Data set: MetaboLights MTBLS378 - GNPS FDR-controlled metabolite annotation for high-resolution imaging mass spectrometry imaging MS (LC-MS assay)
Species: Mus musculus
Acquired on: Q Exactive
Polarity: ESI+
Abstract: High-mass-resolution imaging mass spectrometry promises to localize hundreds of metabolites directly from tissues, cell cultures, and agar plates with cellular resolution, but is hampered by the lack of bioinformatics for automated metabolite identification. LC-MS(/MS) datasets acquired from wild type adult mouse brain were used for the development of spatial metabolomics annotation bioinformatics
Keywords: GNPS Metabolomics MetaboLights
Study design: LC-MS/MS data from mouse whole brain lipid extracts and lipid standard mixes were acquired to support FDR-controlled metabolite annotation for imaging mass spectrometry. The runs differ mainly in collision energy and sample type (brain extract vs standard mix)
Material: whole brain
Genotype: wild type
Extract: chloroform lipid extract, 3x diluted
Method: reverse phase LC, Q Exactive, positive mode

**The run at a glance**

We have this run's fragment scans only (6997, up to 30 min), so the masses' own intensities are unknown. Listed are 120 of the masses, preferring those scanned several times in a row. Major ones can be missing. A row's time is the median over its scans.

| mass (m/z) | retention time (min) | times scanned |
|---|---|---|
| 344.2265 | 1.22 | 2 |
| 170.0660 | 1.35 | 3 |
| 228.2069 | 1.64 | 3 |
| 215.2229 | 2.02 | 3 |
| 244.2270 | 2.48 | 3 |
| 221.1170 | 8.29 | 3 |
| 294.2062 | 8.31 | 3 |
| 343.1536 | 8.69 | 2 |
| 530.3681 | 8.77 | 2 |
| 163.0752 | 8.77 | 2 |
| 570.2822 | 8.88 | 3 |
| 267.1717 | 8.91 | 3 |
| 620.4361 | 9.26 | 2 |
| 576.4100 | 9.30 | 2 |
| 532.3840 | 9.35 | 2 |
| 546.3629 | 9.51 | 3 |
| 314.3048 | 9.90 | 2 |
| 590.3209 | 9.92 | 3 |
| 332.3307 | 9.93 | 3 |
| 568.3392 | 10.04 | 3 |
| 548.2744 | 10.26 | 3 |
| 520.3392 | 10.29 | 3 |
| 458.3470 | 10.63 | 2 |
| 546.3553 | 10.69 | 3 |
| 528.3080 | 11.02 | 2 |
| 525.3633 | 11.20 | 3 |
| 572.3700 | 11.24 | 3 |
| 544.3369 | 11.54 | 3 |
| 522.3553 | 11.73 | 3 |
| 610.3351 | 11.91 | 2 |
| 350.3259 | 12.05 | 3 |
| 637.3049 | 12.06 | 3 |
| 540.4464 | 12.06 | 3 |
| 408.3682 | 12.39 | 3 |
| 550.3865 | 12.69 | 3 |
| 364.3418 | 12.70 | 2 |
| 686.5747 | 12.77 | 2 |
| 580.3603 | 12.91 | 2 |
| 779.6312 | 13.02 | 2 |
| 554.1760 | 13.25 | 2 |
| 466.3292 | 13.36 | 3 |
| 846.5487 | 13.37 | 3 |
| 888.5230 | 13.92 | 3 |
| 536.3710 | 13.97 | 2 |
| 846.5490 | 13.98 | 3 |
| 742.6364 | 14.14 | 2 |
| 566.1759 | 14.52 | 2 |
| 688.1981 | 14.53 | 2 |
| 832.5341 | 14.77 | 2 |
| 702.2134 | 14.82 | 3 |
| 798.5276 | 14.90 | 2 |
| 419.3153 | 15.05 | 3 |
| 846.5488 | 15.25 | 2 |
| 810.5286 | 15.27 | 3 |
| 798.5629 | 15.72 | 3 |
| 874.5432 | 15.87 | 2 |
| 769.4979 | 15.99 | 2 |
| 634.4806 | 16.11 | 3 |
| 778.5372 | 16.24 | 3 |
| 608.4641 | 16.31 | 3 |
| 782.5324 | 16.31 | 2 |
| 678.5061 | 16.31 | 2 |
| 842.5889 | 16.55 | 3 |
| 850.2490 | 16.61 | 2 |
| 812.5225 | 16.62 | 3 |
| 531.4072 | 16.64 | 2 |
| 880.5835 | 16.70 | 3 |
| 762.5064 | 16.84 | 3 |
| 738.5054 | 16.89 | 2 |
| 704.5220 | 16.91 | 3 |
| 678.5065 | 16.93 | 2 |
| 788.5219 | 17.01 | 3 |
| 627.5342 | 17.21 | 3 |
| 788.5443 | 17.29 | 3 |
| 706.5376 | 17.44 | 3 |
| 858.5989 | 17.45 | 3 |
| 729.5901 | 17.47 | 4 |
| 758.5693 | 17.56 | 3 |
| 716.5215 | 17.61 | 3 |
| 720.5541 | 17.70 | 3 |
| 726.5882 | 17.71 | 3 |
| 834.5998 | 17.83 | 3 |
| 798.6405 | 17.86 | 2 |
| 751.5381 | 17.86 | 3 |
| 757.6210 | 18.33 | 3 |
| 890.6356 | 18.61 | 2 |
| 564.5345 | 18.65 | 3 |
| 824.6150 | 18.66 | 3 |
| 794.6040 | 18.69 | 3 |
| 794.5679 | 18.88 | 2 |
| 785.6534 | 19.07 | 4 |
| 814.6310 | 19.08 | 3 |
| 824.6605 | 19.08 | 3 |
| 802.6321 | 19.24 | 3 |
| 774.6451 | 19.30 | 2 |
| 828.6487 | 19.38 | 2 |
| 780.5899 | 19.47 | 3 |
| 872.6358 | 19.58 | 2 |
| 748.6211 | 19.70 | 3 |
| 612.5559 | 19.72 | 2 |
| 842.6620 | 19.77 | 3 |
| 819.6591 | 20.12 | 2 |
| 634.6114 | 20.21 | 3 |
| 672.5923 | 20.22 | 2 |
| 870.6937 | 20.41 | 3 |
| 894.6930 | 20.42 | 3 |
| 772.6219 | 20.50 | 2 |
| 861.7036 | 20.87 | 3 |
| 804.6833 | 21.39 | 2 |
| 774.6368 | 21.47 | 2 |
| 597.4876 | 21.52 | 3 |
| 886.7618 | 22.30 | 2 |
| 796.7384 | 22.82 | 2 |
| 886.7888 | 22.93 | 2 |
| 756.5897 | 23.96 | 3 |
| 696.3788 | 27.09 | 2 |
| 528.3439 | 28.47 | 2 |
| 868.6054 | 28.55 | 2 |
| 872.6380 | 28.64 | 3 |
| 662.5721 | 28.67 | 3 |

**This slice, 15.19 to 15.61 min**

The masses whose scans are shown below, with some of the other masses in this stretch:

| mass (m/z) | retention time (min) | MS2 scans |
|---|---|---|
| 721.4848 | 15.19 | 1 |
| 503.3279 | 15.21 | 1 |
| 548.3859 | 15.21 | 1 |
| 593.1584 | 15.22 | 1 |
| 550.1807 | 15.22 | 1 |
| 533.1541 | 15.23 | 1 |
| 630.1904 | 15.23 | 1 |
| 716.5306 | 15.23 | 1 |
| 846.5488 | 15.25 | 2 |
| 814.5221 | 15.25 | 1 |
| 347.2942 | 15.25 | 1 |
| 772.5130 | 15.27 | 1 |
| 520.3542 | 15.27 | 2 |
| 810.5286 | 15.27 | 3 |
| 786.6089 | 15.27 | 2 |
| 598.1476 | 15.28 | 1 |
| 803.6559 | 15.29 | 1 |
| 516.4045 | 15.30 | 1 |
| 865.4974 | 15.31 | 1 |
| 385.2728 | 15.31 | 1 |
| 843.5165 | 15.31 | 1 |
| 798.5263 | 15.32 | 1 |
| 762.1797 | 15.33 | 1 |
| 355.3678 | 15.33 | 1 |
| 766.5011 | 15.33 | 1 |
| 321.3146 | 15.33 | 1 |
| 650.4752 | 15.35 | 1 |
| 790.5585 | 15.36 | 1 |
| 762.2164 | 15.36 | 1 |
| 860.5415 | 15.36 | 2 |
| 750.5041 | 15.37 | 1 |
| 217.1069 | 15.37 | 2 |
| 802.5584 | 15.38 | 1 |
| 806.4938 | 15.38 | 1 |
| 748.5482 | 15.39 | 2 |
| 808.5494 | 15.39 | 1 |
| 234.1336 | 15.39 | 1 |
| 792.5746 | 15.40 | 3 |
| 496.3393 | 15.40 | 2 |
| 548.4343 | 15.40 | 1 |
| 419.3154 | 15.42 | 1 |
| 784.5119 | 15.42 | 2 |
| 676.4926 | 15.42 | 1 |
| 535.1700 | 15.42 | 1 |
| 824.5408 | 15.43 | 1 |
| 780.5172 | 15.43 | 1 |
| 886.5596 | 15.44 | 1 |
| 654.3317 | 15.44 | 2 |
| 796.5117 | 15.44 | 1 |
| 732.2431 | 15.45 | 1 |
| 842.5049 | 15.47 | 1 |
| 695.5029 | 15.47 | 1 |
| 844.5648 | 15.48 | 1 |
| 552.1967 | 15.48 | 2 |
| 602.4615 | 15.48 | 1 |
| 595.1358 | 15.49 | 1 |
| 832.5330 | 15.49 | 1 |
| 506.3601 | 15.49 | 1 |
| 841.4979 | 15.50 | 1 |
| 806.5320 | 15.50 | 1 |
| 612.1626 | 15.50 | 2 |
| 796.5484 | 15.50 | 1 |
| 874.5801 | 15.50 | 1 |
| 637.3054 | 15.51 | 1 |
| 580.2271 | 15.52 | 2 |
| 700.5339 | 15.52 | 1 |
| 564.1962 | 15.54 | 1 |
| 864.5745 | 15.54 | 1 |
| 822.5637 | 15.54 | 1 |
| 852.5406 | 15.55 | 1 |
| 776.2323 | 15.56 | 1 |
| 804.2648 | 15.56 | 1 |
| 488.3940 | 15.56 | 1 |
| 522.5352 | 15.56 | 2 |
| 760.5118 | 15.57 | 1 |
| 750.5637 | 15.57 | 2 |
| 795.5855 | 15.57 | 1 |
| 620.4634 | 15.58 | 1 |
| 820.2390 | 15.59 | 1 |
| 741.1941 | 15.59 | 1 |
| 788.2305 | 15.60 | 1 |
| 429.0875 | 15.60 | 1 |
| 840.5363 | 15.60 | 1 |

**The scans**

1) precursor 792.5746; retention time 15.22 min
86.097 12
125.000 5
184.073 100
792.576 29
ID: [M+H]+ of PC 34:1;O2, C42H82NO10P. Estimated probability 0.94.
Annotated peaks:
  86.097 C5H12N+
  125.000 C2H6O4P+
  792.576 C42H83NO10P+ (precursor)

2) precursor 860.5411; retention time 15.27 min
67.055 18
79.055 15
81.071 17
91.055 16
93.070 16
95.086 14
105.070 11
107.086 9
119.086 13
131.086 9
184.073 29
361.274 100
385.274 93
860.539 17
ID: C48H79NO10P+; most likely C48H78NO10P as [M+H]+. No structure assigned. Estimated probability 0.92. Class: Glycerophospholipids.
Annotated peaks:
  67.055 C5H7+
  79.055 C6H7+
  81.071 C6H9+
  91.055 C7H7+
  93.070 C7H9+
  95.086 C7H11+
  105.070 C8H9+
  107.086 C8H11+
  119.086 C9H11+
  131.086 C10H11+
  361.274 C23H37O3+
  860.539 C48H79NO10P+ (precursor)

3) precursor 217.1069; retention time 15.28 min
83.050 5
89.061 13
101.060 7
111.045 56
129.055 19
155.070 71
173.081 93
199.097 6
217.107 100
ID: Tentatively Lactone G (AA-DEG), O=C1CCCCC(=O)OCCOCCO1 (C10H16O5, [M+H]+). Estimated probability 0.62.
Structure candidates for C10H16O5 [M+H]+, most likely first:
  Lactone G (AA-DEG), O=C1CCCCC(=O)OCCOCCO1, p=62%
  not listed, p=38%
Annotated peaks:
  83.050 C5H7O+
  89.061 C4H9O2+
  101.060 C5H9O2+
  111.045 C6H7O2+
  129.055 C6H9O3+ loss of C4H8O2
  155.070 C8H11O3+ loss of C2H6O2
  173.081 C8H13O4+ loss of C2H4O
  199.097 C10H15O4+ loss of H2O
  217.107 C10H17O5+ (precursor)

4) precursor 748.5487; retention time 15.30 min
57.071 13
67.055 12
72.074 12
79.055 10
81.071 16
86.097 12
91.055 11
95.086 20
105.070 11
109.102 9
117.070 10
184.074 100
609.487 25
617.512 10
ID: C40H79NO9P+; most likely C40H78NO9P as [M+H]+. No structure assigned. This scan alone may not settle the call. Estimated probability 0.72.
Annotated peaks:
  57.071 C4H9+
  67.055 C5H7+
  79.055 C6H7+
  81.071 C6H9+
  86.097 C5H12N+
  91.055 C7H7+
  95.086 C7H11+
  105.070 C8H9+
  109.102 C8H13+
  117.070 C9H9+
  609.487 C33H70O7P+

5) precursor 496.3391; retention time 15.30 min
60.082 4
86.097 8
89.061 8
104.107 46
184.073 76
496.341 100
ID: Lipid: LPC 16:0 (C24H50NO7P, [M+H]+). The spectrum gives chain length, not branching or attachment site.
Annotated peaks:
  60.082 C3H10N+
  86.097 C5H12N+
  104.107 C5H14NO+
  496.341 C24H51NO7P+ (precursor)

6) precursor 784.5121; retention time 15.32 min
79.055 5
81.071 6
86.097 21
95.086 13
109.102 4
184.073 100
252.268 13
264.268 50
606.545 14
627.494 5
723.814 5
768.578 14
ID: Tentative composition C42H75NO10P+. Estimated probability 0.89. Class: Glycerophospholipids.
Annotated peaks:
  79.055 C6H7+
  81.071 C6H9+
  86.097 C5H12N+
  95.086 C7H11+
  109.102 C8H13+
  627.494 C40H68O3P+

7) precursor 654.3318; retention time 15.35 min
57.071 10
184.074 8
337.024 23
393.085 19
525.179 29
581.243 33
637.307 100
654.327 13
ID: Tentatively CC(C)(C)c1ccc(OP2(=O)OCC3(CO2)COP(=O)(Oc2ccc(C(C)(C)C)cc2C(C)(C)C)OC3)c(C(C)(C)C)c1 (C33H50O8P2, [M+NH4]+). Estimated probability 0.65.
Structure candidates for C33H50O8P2 [M+NH4]+, most likely first:
  CC(C)(C)c1ccc(OP2(=O)OCC3(CO2)COP(=O)(Oc2ccc(C(C)(C)C)cc2C(C)(C)C)OC3)c(C(C)(C)C)c1, p=65%
  not listed, p=35%
Annotated peaks:
  57.071 C4H9+
  337.024 C11H15O8P2+
  581.243 C29H43O8P2+ loss of C4H11N
  637.307 C33H51O8P2+ loss of NH3
  654.327 C33H54NO8P2+ (precursor)

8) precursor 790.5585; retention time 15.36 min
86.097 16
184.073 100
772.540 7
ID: Tentatively the lipid PC 34:2;O2 (C42H80NO10P, [M+H]+). Estimated probability 0.62.
Annotated peaks:
  86.097 C5H12N+

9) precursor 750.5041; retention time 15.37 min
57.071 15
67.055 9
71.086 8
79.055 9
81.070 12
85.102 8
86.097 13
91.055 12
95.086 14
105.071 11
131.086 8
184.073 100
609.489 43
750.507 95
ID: Ion formula C42H73NO8P+; adduct and structure open. Estimated probability 0.98. Class: Glycerophospholipids.
Annotated peaks:
  57.071 C4H9+
  67.055 C5H7+
  71.086 C5H11+
  79.055 C6H7+
  81.070 C6H9+
  85.102 C6H13+
  86.097 C5H12N+
  91.055 C7H7+
  95.086 C7H11+
  105.071 C8H9+
  131.086 C10H11+
  750.507 C42H73NO8P+ (precursor)

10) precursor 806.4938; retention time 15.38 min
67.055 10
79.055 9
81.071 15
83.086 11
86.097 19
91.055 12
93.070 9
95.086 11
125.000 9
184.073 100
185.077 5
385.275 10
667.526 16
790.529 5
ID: Tentative composition C42H74NNaO10P+. This ion alone may not settle the call. Estimated probability 0.87.
Annotated peaks:
  67.055 C5H7+
  79.055 C6H7+
  81.071 C6H9+
  83.086 C6H11+
  86.097 C5H12N+
  91.055 C7H7+
  93.070 C7H9+
  95.086 C7H11+
  385.275 C25H37O3+

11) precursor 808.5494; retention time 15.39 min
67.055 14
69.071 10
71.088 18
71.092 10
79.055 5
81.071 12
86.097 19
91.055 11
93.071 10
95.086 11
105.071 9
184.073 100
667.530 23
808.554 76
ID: Tentative composition C45H79NO9P+. Estimated probability 0.83.
Annotated peaks:
  67.055 C5H7+
  69.071 C5H9+
  79.055 C6H7+
  81.071 C6H9+
  86.097 C5H12N+
  91.055 C7H7+
  93.071 C7H9+
  95.086 C7H11+
  105.071 C8H9+
  808.554 C45H79NO9P+ (precursor)

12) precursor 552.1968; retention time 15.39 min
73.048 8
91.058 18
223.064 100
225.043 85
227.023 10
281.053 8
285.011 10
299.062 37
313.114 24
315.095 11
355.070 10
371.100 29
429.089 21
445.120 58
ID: Likely siloxane background ion. Estimated probability 0.95.

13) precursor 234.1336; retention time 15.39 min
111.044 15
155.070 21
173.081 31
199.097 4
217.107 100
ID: Ion formula C10H20NO5+; adduct and structure open. Estimated probability 1.00.
Annotated peaks:
  111.044 C6H7O2+
  155.070 C8H11O3+
  173.081 C8H13O4+ loss of C2H7NO
  199.097 C10H15O4+ loss of H2O + NH3
  217.107 C10H17O5+ loss of NH3

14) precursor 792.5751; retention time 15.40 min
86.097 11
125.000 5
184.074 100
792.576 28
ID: [M+H]+ of PC 34:1;O2, C42H82NO10P. Estimated probability 0.93.
Annotated peaks:
  86.097 C5H12N+
  125.000 C2H6O4P+
  792.576 C42H83NO10P+ (precursor)

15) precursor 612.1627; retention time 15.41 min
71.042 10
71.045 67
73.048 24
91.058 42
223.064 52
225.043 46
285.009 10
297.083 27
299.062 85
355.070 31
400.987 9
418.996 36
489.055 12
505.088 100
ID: Likely siloxane background ion. This scan alone may not settle the call. Estimated probability 0.93.

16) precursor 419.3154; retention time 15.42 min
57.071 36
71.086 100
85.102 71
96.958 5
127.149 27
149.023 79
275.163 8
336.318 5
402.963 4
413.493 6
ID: Neutral formula C26H42O4 ([M+H]+); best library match Bis(3,5,5-trimethylhexyl) phthalate, SMILES CC(CCOC(=O)c1ccccc1C(=O)OCCC(C)CC(C)(C)C)CC(C)(C)C. A positional isomer or stereoisomer could give the same spectrum.
Annotated peaks:
  57.071 C4H9+
  71.086 C5H11+
  85.102 C6H13+
  127.149 C9H19+
  149.023 C8H5O3+

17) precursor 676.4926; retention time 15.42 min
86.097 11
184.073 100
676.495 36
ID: phosphatidylcholine; PC 28:1; C36H70NO8P; [M+H]+.
Annotated peaks:
  86.097 C5H12N+
  676.495 C36H71NO8P+ (precursor)

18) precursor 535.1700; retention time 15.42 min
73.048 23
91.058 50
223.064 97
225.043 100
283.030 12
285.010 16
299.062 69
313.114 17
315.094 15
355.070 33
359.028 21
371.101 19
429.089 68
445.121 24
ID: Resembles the [M+H-H2O]+ spectrum of Tasquinimod (COc1cccc2c1c(=O)c(C(=O)N(C)c1ccc(C(F)(F)F)cc1)c(O)n2C, m/z 389.1108); the precursor differs by +C6H10O4. Ion formula C26H26F3N2O7+. Most simply a deoxyhexose added (such as rhamnose), position undetermined. Treat the relationship as a lead only.
Annotated peaks:
  223.064 C14H9NO2+•
  225.043 C13H7NO3+•
  355.070 C19H10F3N2O2+
  445.121 C22H19F2N2O6+ loss of C4H7FO

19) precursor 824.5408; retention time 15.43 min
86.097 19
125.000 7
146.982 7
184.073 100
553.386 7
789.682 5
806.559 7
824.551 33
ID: Tentative composition C45H79NO10P+.
Annotated peaks:
  86.097 C5H12N+
  125.000 C2H6O4P+
  824.551 C45H79NO10P+ (precursor)

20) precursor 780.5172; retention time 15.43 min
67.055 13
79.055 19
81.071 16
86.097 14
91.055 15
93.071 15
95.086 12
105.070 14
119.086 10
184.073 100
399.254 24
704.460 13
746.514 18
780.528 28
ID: Tentatively the lipid PS O-37:6 (C43H74NO9P, [M+H]+). Estimated probability 0.58.
Annotated peaks:
  67.055 C5H7+
  79.055 C6H7+
  81.071 C6H9+
  86.097 C5H12N+
  91.055 C7H7+
  93.071 C7H9+
  95.086 C7H11+
  105.070 C8H9+
  119.086 C9H11+
  399.254 C25H35O4+
  780.528 C43H75NO9P+ (precursor)

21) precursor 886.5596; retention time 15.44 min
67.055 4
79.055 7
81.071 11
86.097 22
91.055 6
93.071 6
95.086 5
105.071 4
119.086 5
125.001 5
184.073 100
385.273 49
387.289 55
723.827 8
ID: Ion formula C50H81NO10P+; adduct and structure open. Estimated probability 1.00. Class: Glycerophospholipids.
Annotated peaks:
  67.055 C5H7+
  79.055 C6H7+
  81.071 C6H9+
  91.055 C7H7+
  93.071 C7H9+
  95.086 C7H11+
  105.071 C8H9+
  119.086 C9H11+
  125.001 C2H6O4P+
  385.273 C18H42O6P+
  387.289 C25H39O3+

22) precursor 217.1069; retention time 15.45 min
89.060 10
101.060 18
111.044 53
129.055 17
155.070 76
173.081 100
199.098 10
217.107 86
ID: Ion formula C10H17O5+; adduct and structure open. Estimated probability 0.99.
Annotated peaks:
  89.060 C4H9O2+
  101.060 C5H9O2+
  111.044 C6H7O2+
  129.055 C6H9O3+ loss of C4H8O2
  155.070 C8H11O3+ loss of C2H6O2
  173.081 C8H13O4+ loss of C2H4O
  199.098 C10H15O4+ loss of H2O
  217.107 C10H17O5+ (precursor)

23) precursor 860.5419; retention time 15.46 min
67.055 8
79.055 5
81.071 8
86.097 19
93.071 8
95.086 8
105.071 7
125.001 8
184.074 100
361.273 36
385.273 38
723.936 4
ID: C48H79NO10P+; most likely C48H78NO10P as [M+H]+. No structure assigned. Estimated probability 0.88. Class: Glycerophospholipids.
Annotated peaks:
  67.055 C5H7+
  79.055 C6H7+
  81.071 C6H9+
  86.097 C5H12N+
  93.071 C7H9+
  95.086 C7H11+
  105.071 C8H9+
  125.001 C2H6O4P+
  385.273 C18H42O6P+

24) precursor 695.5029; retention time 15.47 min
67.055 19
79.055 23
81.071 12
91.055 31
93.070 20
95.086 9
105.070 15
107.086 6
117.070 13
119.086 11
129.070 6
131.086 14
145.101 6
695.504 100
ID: Ranked ion formulas (unconfirmed): C47H67O4+ 0.56. The first would be C47H66O4 as [M+H]+. If C47H67O4+: fragment formulas: 145.101 C11H13+, 131.086 C10H11+, 129.070 C10H9+, 119.086 C9H11+, 117.070 C9H9+, 107.086 C8H11+, 105.070 C8H9+, 95.086 C7H11+, 93.070 C7H9+, 91.055 C7H7+, 81.071 C6H9+, 79.055 C6H7+, 67.055 C5H7+.

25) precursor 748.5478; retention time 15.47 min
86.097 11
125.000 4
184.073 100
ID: C40H79NO9P+; most likely C40H78NO9P as [M+H]+. No structure assigned. Estimated probability 0.78.
Annotated peaks:
  86.097 C5H12N+
  125.000 C2H6O4P+

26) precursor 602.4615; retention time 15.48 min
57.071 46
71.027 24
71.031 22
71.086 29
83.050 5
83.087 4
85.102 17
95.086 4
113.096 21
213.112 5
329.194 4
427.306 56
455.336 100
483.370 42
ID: C33H64NO8+; most likely C33H60O8 as [M+NH4]+. No structure assigned. Estimated probability 0.92.
Structure candidates for C33H60O8 [M+NH4]+, most likely first:
  CCCCCCCCC(=O)OCC(COC(=O)CCCC)(COC(=O)CCCCCC)COC(=O)CCCCCC (in silico), p=10%
  CCCCCCCCC(=O)OCC(COC(=O)CCCC)(COC(=O)CCCC)COC(=O)CCCCCCCC, p=3%
  CCCCCCC(=O)OCC(COC(=O)CCCCCC)(COC(=O)CCCCCC)COC(=O)CCCCCC, p=3%
  not listed, p=84%
Annotated peaks:
  57.071 C4H9+
  71.086 C5H11+
  83.050 C5H7O+
  83.087 C6H11+
  85.102 C6H13+
  95.086 C7H11+
  113.096 C7H13O+
  427.306 C24H43O6+
  483.370 C28H51O6+

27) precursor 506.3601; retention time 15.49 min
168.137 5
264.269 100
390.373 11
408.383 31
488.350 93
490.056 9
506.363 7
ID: Likely the lipid CerP 26:1;O2 (C26H52NO6P, [M+H]+). Estimated probability 0.80.
Annotated peaks:
  264.269 C18H34N+
  488.350 C26H51NO5P+ loss of H2O
  506.363 C26H53NO6P+ (precursor)

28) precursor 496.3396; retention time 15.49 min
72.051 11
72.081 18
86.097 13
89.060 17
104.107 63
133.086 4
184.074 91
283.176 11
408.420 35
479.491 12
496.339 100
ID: lysophosphatidylcholine; LPC 16:0; C24H50NO7P; [M+H]+.
Annotated peaks:
  72.081 C4H10N+
  86.097 C5H12N+
  104.107 C5H14NO+
  496.339 C24H51NO7P+ (precursor)

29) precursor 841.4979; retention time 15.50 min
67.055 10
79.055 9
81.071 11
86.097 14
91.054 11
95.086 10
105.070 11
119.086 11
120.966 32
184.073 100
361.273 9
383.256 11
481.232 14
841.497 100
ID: By mass alone: 119.086 C9H11+, 105.070 C8H9+, 95.086 C7H11+, 91.054 C7H7+, 86.097 C5H12N+, 81.071 C6H9+, 79.055 C6H7+, 67.055 C5H7+.

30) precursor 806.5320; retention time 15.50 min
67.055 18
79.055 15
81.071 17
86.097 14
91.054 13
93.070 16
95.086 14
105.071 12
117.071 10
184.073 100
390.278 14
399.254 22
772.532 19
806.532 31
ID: C45H77NO9P+; most likely C45H76NO9P as [M+H]+. No structure assigned. Estimated probability 0.86. Class: Glycerophospholipids.
Annotated peaks:
  67.055 C5H7+
  79.055 C6H7+
  81.071 C6H9+
  86.097 C5H12N+
  91.054 C7H7+
  93.070 C7H9+
  95.086 C7H11+
  105.071 C8H9+
  117.071 C9H9+
  390.278 C20H41NO4P+
  806.532 C45H77NO9P+ (precursor)

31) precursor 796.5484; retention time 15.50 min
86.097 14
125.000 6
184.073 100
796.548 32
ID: C44H79NO9P+; most likely C44H78NO9P as [M+H]+. No structure assigned. Estimated probability 0.80. Class: Glycerophospholipids.
Annotated peaks:
  86.097 C5H12N+
  125.000 C2H6O4P+
  796.548 C44H79NO9P+ (precursor)

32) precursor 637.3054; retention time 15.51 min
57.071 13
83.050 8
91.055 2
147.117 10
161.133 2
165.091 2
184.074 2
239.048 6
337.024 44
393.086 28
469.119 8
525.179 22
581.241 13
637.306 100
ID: C33H51O8P2+; most likely C33H50O8P2 as [M+H]+. No structure assigned.

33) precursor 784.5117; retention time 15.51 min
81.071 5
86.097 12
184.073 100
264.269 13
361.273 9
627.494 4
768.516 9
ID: Tentatively the lipid PC 34:5;O2 (C42H74NO10P, [M+H]+). Estimated probability 0.59.
Annotated peaks:
  81.071 C6H9+
  86.097 C5H12N+
  264.269 C18H34N+
  627.494 C40H68O3P+

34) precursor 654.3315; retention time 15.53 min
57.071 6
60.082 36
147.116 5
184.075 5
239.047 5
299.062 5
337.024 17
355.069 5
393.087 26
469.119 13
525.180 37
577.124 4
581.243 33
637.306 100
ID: Tentative composition C33H54NO8P2+. Estimated probability 0.78.
Annotated peaks:
  57.071 C4H9+
  239.047 C11H12O4P+
  299.062 C13H17O4P2+
  337.024 C11H15O8P2+
  393.087 C15H23O8P2+
  469.119 C21H27O8P2+
  525.180 C25H35O8P2+
  581.243 C29H43O8P2+ loss of C4H11N
  637.306 C33H51O8P2+ loss of NH3

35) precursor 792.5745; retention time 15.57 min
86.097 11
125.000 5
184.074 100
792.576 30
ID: [M+H]+ of PC 34:1;O2, C42H82NO10P. Estimated probability 0.94.
Annotated peaks:
  86.097 C5H12N+
  125.000 C2H6O4P+
  792.576 C42H83NO10P+ (precursor)

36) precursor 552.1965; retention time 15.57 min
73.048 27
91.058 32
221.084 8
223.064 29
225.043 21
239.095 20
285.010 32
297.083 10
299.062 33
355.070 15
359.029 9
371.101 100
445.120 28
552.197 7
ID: Likely siloxane background ion. Estimated probability 0.95.

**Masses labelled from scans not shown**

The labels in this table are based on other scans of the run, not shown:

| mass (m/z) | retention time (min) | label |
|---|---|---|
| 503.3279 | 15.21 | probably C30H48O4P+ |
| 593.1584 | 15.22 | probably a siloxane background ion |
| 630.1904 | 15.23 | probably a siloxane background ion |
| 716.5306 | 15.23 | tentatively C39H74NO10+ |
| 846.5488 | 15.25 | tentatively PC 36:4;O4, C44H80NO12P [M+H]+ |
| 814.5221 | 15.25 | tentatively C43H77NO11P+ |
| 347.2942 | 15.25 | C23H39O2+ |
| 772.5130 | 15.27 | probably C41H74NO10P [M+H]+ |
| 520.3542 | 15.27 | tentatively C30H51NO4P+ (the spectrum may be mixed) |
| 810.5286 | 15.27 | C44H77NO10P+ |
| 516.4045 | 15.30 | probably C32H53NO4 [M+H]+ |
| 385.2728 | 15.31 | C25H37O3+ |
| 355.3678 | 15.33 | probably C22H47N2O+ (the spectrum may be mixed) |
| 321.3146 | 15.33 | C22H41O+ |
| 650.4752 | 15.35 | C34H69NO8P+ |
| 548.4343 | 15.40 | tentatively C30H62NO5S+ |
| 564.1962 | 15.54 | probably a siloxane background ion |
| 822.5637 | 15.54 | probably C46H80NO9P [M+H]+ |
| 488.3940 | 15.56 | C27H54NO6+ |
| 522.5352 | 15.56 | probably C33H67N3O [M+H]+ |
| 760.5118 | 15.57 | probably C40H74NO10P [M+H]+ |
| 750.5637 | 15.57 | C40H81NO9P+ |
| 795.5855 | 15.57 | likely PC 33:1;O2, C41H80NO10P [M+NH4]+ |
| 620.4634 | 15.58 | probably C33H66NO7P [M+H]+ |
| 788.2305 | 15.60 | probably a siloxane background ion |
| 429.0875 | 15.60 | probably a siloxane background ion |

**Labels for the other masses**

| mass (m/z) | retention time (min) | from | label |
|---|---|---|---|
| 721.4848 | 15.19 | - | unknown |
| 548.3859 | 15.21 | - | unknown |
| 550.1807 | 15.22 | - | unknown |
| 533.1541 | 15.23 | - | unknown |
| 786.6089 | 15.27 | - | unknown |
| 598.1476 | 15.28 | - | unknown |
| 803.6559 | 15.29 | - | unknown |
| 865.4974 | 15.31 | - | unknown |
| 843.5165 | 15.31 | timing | probably [M+H-NH3]+ of the molecule that gives 860.5415 (C48H78NO10P) |
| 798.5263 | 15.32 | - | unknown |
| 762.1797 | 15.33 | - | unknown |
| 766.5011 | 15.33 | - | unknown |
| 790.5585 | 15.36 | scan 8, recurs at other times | tentatively PC 34:2;O2, C42H80NO10P [M+H]+ (perhaps background, or a peak's tail) |
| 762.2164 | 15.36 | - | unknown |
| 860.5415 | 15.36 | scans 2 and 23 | probably C48H78NO10P [M+H]+ |
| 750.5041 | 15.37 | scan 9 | C42H73NO8P+ |
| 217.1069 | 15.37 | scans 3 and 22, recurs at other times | tentatively Lactone G (AA-DEG), C10H16O5 [M+H]+, usually a lab contaminant (perhaps background, or a peak's tail) |
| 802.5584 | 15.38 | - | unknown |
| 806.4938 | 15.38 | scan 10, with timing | probably [M+Na]+ of the molecule that gives 784.5119 (tentatively PC 34:5;O2) |
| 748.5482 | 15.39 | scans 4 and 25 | probably C40H78NO9P [M+H]+ |
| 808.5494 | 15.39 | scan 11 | tentatively C45H79NO9P+ |
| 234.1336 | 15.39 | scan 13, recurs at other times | C10H20NO5+ (perhaps background, or a peak's tail) |
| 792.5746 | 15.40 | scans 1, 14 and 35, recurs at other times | PC 34:1;O2, C42H82NO10P [M+H]+ (perhaps background, or a peak's tail) |
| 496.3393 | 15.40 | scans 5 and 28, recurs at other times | LPC 16:0, C24H50NO7P [M+H]+ (perhaps background, or a peak's tail) |
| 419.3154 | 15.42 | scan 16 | putatively Bis(3,5,5-trimethylhexyl) phthalate or an isomer, C26H42O4 [M+H]+, usually a lab contaminant |
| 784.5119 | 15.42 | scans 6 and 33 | tentatively PC 34:5;O2, C42H74NO10P [M+H]+ |
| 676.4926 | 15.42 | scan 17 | PC 28:1, C36H70NO8P [M+H]+ |
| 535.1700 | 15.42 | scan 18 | C26H26F3N2O7+ |
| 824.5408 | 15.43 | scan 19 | tentatively C45H79NO10P+ |
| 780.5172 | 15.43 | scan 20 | tentatively PS O-37:6, C43H74NO9P [M+H]+ |
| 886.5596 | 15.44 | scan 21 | C50H81NO10P+ |
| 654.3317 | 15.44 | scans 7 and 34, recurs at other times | tentatively CC(C)(C)c1ccc(OP2(=O)OCC3(CO2)COP(=O)(Oc2ccc(C(C)(C)C)cc2C(C)(C)C)OC3)c(C(C)(C)C)c1, C33H50O8P2 [M+NH4]+, usually a lab contaminant (perhaps background, or a peak's tail) |
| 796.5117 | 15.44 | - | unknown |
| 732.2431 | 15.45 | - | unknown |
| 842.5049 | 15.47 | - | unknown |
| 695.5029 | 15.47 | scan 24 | unknown |
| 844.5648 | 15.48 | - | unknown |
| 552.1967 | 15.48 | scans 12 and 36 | probably a siloxane background ion |
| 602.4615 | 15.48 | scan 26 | probably C33H60O8 [M+NH4]+ |
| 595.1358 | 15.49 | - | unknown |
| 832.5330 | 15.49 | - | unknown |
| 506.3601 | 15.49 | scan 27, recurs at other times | likely CerP 26:1;O2, C26H52NO6P [M+H]+, often an added standard (perhaps background, or a peak's tail) |
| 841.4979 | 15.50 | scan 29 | unknown |
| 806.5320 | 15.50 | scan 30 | probably C45H76NO9P [M+H]+ |
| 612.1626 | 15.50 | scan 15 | probably a siloxane background ion |
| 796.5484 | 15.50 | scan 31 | probably C44H78NO9P [M+H]+ |
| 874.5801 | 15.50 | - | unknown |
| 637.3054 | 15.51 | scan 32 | probably C33H50O8P2 [M+H]+ |
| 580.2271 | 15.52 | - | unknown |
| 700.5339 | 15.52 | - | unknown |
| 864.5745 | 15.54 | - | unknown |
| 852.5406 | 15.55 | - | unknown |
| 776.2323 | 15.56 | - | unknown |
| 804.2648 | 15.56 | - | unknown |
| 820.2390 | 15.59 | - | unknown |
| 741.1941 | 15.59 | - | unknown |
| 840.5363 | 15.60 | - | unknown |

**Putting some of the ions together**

- At 15.36 min, 2 masses probably come from one molecule, C48H78NO10P: 860.5415 [M+H]+ and 843.5165 [M+H-NH3]+.
- At 15.42 min, 2 masses probably come from one molecule, tentatively PC 34:5;O2 (C42H74NO10P): 784.5119 [M+H]+ and 806.4938 [M+Na]+.